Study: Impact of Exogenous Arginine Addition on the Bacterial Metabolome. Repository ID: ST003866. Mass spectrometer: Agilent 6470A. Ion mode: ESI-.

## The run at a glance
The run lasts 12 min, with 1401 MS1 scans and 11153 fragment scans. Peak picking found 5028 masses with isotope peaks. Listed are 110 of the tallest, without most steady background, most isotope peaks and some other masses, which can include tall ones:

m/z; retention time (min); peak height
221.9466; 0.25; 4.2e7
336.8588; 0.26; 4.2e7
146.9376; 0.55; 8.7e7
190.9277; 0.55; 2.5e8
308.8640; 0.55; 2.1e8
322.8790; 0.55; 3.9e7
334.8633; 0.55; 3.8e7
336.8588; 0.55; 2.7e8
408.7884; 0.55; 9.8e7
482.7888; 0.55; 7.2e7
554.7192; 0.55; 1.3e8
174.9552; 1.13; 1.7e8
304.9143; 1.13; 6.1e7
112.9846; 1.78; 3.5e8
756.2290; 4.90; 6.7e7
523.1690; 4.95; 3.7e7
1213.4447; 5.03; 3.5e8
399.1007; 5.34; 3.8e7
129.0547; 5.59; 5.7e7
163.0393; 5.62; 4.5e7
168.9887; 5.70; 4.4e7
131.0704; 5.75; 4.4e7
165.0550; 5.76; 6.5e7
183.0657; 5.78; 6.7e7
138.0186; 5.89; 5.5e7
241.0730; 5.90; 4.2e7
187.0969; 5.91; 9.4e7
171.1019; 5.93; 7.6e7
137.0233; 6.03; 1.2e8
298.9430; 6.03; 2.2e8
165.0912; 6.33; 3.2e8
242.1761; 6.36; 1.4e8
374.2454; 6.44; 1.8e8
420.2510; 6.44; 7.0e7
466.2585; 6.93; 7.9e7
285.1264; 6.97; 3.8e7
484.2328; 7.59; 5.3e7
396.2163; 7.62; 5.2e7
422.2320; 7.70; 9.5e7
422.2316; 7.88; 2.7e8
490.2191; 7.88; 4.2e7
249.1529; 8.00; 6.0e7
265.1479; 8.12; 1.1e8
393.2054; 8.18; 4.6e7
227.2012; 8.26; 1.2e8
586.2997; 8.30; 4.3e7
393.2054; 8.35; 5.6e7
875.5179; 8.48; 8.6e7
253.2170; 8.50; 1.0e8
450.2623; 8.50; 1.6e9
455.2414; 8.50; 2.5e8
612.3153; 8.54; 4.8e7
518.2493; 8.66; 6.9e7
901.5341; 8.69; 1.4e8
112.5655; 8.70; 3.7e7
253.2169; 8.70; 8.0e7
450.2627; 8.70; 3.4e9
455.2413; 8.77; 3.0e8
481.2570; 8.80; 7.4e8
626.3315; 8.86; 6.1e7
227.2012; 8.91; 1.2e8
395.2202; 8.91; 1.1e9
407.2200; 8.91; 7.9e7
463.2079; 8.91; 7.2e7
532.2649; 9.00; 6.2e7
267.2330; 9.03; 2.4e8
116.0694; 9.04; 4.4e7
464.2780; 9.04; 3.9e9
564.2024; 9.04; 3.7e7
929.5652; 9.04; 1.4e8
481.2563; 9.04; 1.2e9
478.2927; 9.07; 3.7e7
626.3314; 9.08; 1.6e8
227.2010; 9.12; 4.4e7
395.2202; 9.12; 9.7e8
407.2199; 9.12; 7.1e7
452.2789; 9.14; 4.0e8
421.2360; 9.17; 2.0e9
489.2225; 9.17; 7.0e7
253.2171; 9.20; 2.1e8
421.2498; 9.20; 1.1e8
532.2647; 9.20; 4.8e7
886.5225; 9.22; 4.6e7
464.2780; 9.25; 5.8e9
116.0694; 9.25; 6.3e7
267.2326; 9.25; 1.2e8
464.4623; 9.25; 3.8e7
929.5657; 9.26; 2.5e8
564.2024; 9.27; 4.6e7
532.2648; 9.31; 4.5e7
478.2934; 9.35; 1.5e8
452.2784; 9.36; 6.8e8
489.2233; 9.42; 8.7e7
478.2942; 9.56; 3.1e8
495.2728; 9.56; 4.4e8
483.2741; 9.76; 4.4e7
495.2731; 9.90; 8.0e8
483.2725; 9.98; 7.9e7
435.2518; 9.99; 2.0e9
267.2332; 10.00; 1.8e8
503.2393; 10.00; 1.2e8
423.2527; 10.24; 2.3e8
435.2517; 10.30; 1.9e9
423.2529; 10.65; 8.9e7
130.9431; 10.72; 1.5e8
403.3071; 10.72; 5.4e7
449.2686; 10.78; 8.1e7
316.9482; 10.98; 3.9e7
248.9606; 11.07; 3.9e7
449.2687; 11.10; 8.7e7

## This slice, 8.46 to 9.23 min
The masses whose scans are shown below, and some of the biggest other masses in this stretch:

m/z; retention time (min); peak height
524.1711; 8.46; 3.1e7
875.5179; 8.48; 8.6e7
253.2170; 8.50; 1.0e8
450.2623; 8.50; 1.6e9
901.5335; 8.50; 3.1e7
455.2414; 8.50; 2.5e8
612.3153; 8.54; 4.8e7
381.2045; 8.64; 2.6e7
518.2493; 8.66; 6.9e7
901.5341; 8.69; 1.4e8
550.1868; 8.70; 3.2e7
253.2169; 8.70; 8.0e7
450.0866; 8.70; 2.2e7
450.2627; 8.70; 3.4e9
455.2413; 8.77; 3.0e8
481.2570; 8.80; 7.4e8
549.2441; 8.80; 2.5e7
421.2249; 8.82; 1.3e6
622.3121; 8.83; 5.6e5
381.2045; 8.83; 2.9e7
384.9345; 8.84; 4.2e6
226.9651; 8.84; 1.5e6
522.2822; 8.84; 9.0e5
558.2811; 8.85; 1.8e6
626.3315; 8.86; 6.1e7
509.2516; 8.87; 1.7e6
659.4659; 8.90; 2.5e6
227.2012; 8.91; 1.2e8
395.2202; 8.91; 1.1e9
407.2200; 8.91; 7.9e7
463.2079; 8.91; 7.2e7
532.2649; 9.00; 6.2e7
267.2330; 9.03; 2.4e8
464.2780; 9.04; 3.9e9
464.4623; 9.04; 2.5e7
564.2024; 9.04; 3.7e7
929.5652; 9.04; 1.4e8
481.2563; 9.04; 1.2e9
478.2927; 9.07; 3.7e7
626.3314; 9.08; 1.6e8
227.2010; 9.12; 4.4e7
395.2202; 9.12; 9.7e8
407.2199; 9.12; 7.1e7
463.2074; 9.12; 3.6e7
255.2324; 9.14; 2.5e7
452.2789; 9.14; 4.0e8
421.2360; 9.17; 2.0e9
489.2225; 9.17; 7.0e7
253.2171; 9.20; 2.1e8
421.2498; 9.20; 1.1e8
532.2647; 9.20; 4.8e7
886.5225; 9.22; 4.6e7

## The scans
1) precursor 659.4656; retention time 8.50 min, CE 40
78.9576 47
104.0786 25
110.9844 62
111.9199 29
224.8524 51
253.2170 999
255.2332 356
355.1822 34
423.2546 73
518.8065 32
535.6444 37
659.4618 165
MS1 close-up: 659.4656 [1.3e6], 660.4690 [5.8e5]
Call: C36H68O8P-; most likely C36H69O8P as [M-H]-. No structure assigned. (p = 0.99).
Assigned peaks:
  78.9576 = O3P-
  110.9844 = CH4O4P-
  253.2170 = C16H29O2-
  255.2332 = C16H31O2-
  659.4618 = C36H68O8P- precursor
Structure candidates for C36H69O8P [M-H]-, most likely first:
  29% CCCCC=CCCCCCCCCCC(=O)OC(COC(=O)CCCCCCCCCCCCCCC)COP(=O)(O)OC
  71% not listed

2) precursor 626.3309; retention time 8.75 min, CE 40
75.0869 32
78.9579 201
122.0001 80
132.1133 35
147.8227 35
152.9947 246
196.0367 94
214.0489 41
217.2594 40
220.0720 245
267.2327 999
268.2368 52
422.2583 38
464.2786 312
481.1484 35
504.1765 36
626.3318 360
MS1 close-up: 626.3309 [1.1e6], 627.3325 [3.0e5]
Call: C28H53NO12P-; most likely C28H54NO12P as [M-H]-. No structure assigned. (p = 0.93). Class: Glycerophospholipids.
Assigned peaks:
  78.9579 = O3P-
  122.0001 = C2H5NO3P-
  152.9947 = C3H6O5P-
  196.0367 = C5H11NO5P-
  220.0720 = C8H15NO4P-
  267.2327 = C17H31O2-
  464.2786 = C22H43NO7P-
  626.3318 = C28H53NO12P- precursor

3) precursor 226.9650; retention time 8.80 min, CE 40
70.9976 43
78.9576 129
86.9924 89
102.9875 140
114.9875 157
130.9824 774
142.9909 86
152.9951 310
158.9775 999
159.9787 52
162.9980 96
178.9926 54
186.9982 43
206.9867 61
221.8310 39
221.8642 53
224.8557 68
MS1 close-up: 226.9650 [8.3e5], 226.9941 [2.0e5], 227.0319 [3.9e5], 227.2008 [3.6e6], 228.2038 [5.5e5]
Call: Reads as inorganic or metal-containing ion. A better scan would help confirm this. (p = 0.78) The spectrum may be mixed.

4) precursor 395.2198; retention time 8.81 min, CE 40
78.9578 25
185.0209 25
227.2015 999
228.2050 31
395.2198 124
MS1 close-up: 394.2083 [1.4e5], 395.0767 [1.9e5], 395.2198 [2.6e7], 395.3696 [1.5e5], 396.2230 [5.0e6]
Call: C18H36O7P-; most likely C18H37O7P as [M-H]-. No structure assigned. (p = 0.98). Class: Glycerophospholipids.
Assigned peaks:
  227.2015 = C14H27O2-
  395.2198 = C18H36O7P- precursor
Structure candidates for C18H37O7P [M-H]-, most likely first:
  14% CCCCCCCCCCCCCC(=O)OCC(O)COP(=O)(O)OC (in silico)
  5% (2-methoxy-3-phosphonooxypropyl) tetradecanoate, CCCCCCCCCCCCCC(=O)OCC(COP(=O)(O)O)OC
  4% CCCCCCCCCCCCCC(=O)OC(CO)COP(=O)(O)OC (in silico)
  77% not listed

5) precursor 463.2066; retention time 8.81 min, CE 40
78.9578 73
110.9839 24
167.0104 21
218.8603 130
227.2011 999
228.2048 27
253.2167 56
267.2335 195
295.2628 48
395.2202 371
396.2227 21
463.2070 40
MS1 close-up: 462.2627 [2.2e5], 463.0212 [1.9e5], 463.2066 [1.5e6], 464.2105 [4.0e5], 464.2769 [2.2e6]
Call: Appears at about the same time as scan 4, and the two masses fit one molecule, C18H37O7P, as [M-H]- there and [M-H+HCOONa]- here. So this ion is probably C19H37NaO9P-.
Assigned peaks:
  78.9578 = O3P-
  227.2011 = C14H27O2-
  253.2167 = C16H29O2-
  267.2335 = C17H31O2-
  295.2628 = C17H36NaO2-
  463.2070 = C19H37NaO9P- precursor

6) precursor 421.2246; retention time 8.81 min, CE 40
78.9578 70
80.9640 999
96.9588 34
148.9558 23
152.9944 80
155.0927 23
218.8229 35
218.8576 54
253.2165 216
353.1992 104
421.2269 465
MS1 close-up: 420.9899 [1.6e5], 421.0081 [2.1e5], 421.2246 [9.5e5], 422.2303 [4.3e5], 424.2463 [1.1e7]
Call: Tentatively Docusate, CCCCC(CC)COC(=O)CC(C(=O)OCC(CC)CCCC)S(=O)(=O)O or a related isomer (C20H38O7S, [M-H]-). (p = 0.51).
Assigned peaks:
  80.9640 = HO3S-
  253.2165 = C16H29O2-
  421.2269 = C20H37O7S- precursor
Structure candidates for C20H38O7S [M-H]-, most likely first:
  45% Docusate, CCCCC(CC)COC(=O)CC(C(=O)OCC(CC)CCCC)S(=O)(=O)O
  55% not listed

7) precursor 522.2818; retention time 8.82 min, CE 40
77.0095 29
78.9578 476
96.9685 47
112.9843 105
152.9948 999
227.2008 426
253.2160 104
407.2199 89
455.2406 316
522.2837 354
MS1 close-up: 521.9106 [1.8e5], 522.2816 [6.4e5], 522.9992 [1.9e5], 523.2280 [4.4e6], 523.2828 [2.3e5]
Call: Composition C24H45NO9P-; not identified further. (p = 1.00).
Assigned peaks:
  78.9578 = O3P-
  96.9685 = H2O4P-
  152.9948 = C3H6O5P-
  227.2008 = C14H27O2-
  253.2160 = C16H29O2-
  407.2199 = C19H36O7P-
  455.2406 = C20H40O9P- (loss of C4H5N)
  522.2837 = C24H45NO9P- precursor

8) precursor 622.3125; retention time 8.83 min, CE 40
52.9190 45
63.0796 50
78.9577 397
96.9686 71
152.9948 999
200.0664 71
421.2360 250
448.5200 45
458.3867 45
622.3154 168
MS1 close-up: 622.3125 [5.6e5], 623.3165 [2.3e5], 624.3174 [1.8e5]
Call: C27H49N3O11P-; most likely C27H50N3O11P as [M-H]-. No structure assigned. (p = 0.80).
Assigned peaks:
  78.9577 = O3P-
  96.9686 = H2O4P-
  200.0664 = C7H10N3O4-
  622.3154 = C27H49N3O11P- precursor

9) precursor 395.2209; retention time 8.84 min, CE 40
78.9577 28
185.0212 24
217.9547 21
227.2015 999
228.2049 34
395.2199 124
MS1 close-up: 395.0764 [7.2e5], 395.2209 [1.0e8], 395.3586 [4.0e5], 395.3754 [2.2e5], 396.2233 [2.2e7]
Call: C18H36O7P-; most likely C18H37O7P as [M-H]-. No structure assigned. (p = 0.98).
Assigned peaks:
  227.2015 = C14H27O2-
  395.2199 = C18H36O7P- precursor
Structure candidates for C18H37O7P [M-H]-, most likely first:
  14% CCCCCCCCCCCCCC(=O)OCC(O)COP(=O)(O)OC (in silico)
  5% (2-methoxy-3-phosphonooxypropyl) tetradecanoate, CCCCCCCCCCCCCC(=O)OCC(COP(=O)(O)O)OC
  4% CCCCCCCCCCCCCC(=O)OC(CO)COP(=O)(O)OC (in silico)
  77% not listed

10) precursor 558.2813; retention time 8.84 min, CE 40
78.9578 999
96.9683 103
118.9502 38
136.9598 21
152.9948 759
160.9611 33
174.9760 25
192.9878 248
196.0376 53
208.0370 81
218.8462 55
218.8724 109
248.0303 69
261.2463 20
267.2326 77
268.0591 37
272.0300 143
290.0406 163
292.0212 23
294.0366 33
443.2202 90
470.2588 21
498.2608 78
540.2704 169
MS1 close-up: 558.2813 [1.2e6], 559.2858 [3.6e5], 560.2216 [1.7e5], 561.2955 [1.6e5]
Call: Likely the lipid LPS 19:1 (C25H48NO9P, [M+Na-2H]-). Another ion of the same compound would help confirm this. (p = 0.80).
Assigned peaks:
  78.9578 = O3P-
  96.9683 = H2O4P-
  192.9878 = C3H7NaO6P-
  267.2326 = C17H31O2-
  540.2704 = C25H44NNaO8P- (loss of H2O)

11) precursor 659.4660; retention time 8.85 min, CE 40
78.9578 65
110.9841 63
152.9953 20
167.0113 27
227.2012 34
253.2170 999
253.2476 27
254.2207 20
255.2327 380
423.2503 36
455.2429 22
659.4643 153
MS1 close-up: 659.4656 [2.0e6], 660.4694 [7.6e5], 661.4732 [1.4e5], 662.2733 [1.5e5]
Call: C36H68O8P-; most likely C36H69O8P as [M-H]-. No structure assigned. (p = 0.99). Class: Glycerophospholipids.
Assigned peaks:
  78.9578 = O3P-
  110.9841 = CH4O4P-
  253.2170 = C16H29O2-
  255.2327 = C16H31O2-
  659.4643 = C36H68O8P- precursor
Structure candidates for C36H69O8P [M-H]-, most likely first:
  29% CCCCC=CCCCCCCCCCC(=O)OC(COC(=O)CCCCCCCCCCCCCCC)COP(=O)(O)OC
  71% not listed

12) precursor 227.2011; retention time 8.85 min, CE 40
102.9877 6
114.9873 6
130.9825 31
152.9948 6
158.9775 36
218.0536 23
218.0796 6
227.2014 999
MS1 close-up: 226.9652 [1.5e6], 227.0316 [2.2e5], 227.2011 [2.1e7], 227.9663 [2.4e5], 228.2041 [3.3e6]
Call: Elutes with scan 4, whose fragments include this mass, so it may be a piece formed before the scan. From this scan alone: Tentative composition C14H27O2-. A better scan would help confirm this.

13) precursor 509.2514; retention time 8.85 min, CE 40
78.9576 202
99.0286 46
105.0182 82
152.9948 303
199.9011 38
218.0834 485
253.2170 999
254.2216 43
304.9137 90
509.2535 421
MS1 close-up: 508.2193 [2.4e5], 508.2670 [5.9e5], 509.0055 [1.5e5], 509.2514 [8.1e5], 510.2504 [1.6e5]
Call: C23H42O10P-; most likely C23H43O10P as [M-H]-. No structure assigned. (p = 0.88).
Assigned peaks:
  78.9576 = O3P-
  105.0182 = C3H5O4-
  152.9948 = C3H6O5P-
  253.2170 = C16H29O2-
  509.2535 = C23H42O10P- precursor

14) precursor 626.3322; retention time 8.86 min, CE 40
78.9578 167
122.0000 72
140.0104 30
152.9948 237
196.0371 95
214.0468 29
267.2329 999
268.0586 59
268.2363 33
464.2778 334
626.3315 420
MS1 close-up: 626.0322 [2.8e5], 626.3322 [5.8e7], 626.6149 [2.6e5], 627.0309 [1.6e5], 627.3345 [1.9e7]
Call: C28H53NO12P-; most likely C28H54NO12P as [M-H]-. No structure assigned. (p = 0.95). Class: Glycerophospholipids.
Assigned peaks:
  78.9578 = O3P-
  122.0000 = C2H5NO3P-
  152.9948 = C3H6O5P-
  196.0371 = C5H11NO5P-
  267.2329 = C17H31O2-
  464.2778 = C22H43NO7P-
  626.3315 = C28H53NO12P- precursor

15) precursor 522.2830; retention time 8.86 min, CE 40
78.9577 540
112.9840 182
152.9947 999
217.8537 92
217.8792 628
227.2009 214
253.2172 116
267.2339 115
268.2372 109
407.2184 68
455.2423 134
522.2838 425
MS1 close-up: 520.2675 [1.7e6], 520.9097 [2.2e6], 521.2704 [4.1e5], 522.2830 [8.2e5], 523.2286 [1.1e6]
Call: Composition C24H45NO9P-; not identified further. (p = 1.00).
Assigned peaks:
  78.9577 = O3P-
  152.9947 = C3H6O5P-
  227.2009 = C14H27O2-
  253.2172 = C16H29O2-
  267.2339 = C17H31O2-
  407.2184 = C19H36O7P-
  455.2423 = C20H40O9P- (loss of C4H5N)
  522.2838 = C24H45NO9P- precursor

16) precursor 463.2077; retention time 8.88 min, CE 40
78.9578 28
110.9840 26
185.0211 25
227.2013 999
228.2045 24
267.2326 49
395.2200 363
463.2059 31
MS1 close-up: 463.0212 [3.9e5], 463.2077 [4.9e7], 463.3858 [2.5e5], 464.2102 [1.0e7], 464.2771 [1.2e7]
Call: Appears at about the same time as scan 4, and the two masses fit one molecule, C18H37O7P, as [M-H]- there and [M-H+HCOONa]- here. That would make the ion C19H37NaO9P-.
Assigned peaks:
  227.2013 = C14H27O2-
  267.2326 = C17H31O2-
  463.2059 = C19H37NaO9P- precursor

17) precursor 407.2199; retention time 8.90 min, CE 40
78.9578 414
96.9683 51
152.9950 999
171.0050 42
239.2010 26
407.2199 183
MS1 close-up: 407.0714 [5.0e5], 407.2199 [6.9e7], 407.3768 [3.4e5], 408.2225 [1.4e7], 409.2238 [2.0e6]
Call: A weak lead: LPA 16:1, C19H37O7P, [M-H]-. (p = 0.63).
Assigned peaks:
  78.9578 = O3P-
  96.9683 = H2O4P-
  152.9950 = C3H6O5P-
  171.0050 = C3H8O6P-
  407.2199 = C19H36O7P- precursor

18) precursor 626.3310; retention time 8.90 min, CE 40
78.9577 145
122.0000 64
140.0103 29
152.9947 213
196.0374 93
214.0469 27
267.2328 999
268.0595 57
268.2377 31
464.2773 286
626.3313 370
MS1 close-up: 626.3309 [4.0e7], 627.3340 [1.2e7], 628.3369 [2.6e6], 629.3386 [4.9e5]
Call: C28H53NO12P-; most likely C28H54NO12P as [M-H]-. No structure assigned. (p = 0.95). Class: Glycerophospholipids.
Assigned peaks:
  78.9577 = O3P-
  122.0000 = C2H5NO3P-
  152.9947 = C3H6O5P-
  196.0374 = C5H11NO5P-
  267.2328 = C17H31O2-
  464.2773 = C22H43NO7P-
  626.3313 = C28H53NO12P- precursor

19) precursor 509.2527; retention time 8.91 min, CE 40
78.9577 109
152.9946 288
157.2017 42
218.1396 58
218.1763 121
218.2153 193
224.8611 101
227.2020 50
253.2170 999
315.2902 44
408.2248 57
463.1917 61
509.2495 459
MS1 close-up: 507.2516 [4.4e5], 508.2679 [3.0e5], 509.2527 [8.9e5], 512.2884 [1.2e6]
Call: Composition C23H42O10P-; not identified further. (p = 0.92).
Assigned peaks:
  78.9577 = O3P-
  152.9946 = C3H6O5P-
  227.2020 = C14H27O2-
  253.2170 = C16H29O2-
  315.2902 = C19H39O3-
  509.2495 = C23H42O10P- precursor

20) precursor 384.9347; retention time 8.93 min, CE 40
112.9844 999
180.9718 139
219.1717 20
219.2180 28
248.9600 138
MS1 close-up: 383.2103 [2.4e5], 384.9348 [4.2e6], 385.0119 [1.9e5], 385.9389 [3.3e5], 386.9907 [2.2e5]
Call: Likely salt cluster ion: C6O6F9Na2-. (p = 0.96)

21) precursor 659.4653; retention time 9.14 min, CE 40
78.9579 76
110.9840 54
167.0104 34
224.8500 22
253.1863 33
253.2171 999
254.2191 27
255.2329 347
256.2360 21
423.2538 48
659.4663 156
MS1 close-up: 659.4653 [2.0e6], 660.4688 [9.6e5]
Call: C36H68O8P-; most likely C36H69O8P as [M-H]-. No structure assigned. (p = 0.99).
Assigned peaks:
  78.9579 = O3P-
  110.9840 = CH4O4P-
  253.2171 = C16H29O2-
  255.2329 = C16H31O2-
  423.2538 = C20H40O7P-
  659.4663 = C36H68O8P- precursor
Structure candidates for C36H69O8P [M-H]-, most likely first:
  29% CCCCC=CCCCCCCCCCC(=O)OC(COC(=O)CCCCCCCCCCCCCCC)COP(=O)(O)OC
  71% not listed

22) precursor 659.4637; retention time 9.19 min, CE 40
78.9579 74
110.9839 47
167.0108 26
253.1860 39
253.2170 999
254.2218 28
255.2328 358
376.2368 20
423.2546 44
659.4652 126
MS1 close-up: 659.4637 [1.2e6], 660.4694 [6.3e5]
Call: C36H68O8P-; most likely C36H69O8P as [M-H]-. No structure assigned. (p = 0.99).
Assigned peaks:
  78.9579 = O3P-
  110.9839 = CH4O4P-
  253.2170 = C16H29O2-
  255.2328 = C16H31O2-
  659.4652 = C36H68O8P- precursor
Structure candidates for C36H69O8P [M-H]-, most likely first:
  29% CCCCC=CCCCCCCCCCC(=O)OC(COC(=O)CCCCCCCCCCCCCCC)COP(=O)(O)OC
  71% not listed

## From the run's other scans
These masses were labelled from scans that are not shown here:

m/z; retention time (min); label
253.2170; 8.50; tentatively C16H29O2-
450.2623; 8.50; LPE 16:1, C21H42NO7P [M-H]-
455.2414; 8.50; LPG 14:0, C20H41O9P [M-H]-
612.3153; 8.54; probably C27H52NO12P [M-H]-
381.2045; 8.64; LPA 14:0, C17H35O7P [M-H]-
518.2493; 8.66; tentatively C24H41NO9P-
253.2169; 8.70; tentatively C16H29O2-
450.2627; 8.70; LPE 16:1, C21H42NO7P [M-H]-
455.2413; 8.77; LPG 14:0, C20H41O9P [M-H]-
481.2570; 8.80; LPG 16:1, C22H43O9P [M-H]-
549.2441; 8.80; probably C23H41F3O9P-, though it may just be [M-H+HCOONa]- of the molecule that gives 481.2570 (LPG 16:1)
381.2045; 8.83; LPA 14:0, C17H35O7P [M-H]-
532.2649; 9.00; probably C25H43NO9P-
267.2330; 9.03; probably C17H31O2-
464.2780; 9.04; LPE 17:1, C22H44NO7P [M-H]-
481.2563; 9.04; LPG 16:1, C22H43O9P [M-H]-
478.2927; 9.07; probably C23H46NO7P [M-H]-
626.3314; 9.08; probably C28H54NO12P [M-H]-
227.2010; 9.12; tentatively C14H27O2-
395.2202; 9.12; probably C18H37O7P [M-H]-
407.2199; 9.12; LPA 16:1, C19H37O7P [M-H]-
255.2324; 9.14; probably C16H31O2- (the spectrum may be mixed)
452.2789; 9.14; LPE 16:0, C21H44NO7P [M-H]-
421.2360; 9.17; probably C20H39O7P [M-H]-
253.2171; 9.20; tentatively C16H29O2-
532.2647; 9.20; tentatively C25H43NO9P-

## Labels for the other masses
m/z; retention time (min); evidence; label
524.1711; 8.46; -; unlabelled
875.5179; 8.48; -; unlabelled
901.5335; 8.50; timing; probably [2M-H]- of the molecule that gives 450.2623 (LPE 16:1)
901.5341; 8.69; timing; probably [2M-H]- of the molecule that gives 450.2627 (LPE 16:1)
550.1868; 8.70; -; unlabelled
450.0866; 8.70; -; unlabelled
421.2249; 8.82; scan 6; tentatively Docusate or an isomer, C20H38O7S [M-H]-, usually a lab contaminant
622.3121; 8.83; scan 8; probably C27H50N3O11P [M-H]-
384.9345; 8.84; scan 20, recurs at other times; probably a salt cluster ion (perhaps background, or a peak's tail)
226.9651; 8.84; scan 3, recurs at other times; probably an inorganic or metal-containing ion (perhaps background, or a peak's tail)
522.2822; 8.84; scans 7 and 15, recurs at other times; C24H45NO9P- (perhaps background, or a peak's tail)
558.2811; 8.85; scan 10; likely LPS 19:1, C25H48NO9P [M+Na-2H]-
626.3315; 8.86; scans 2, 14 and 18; probably C28H54NO12P [M-H]-
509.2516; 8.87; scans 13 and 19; probably C23H43O10P [M-H]-
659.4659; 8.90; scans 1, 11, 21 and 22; probably C36H69O8P [M-H]-
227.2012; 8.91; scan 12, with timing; C14H27O2-, probably an in-source fragment of the molecule that gives 395.2202 (C18H37O7P)
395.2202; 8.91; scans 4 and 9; probably C18H37O7P [M-H]-
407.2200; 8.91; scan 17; tentatively LPA 16:1, C19H37O7P [M-H]-
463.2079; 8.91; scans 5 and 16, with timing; probably [M-H+HCOONa]- of the molecule that gives 395.2202 (C18H37O7P)
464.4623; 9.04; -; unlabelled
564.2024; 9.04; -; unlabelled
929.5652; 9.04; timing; probably [2M-H]- of the molecule that gives 464.2780 (LPE 17:1)
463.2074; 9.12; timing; probably [M-H+HCOONa]- of the molecule that gives 395.2202 (C18H37O7P)
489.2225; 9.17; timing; probably [M-H+HCOONa]- of the molecule that gives 421.2360 (C20H39O7P)
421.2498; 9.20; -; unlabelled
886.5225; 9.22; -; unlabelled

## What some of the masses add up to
- At 8.50 min, 2 masses probably come from one molecule, LPE 16:1 (C21H42NO7P): 450.2623 [M-H]- and 901.5335 [2M-H]-.
- At 8.70 min, 2 masses probably come from one molecule, LPE 16:1 (C21H42NO7P): 450.2627 [M-H]- and 901.5341 [2M-H]-.
- At 8.91 min, 3 masses probably come from one molecule, C18H37O7P: 395.2202 [M-H]-, 463.2079 [M-H+HCOONa]- and 227.2012 fragment.
- At 9.04 min, 2 masses probably come from one molecule, LPE 17:1 (C22H44NO7P): 464.2780 [M-H]- and 929.5652 [2M-H]-.
- At 9.12 min, 2 masses probably come from one molecule, C18H37O7P: 395.2202 [M-H]- and 463.2074 [M-H+HCOONa]-.
- At 9.17 min, 2 masses probably come from one molecule, C20H39O7P: 421.2360 [M-H]- and 489.2225 [M-H+HCOONa]-.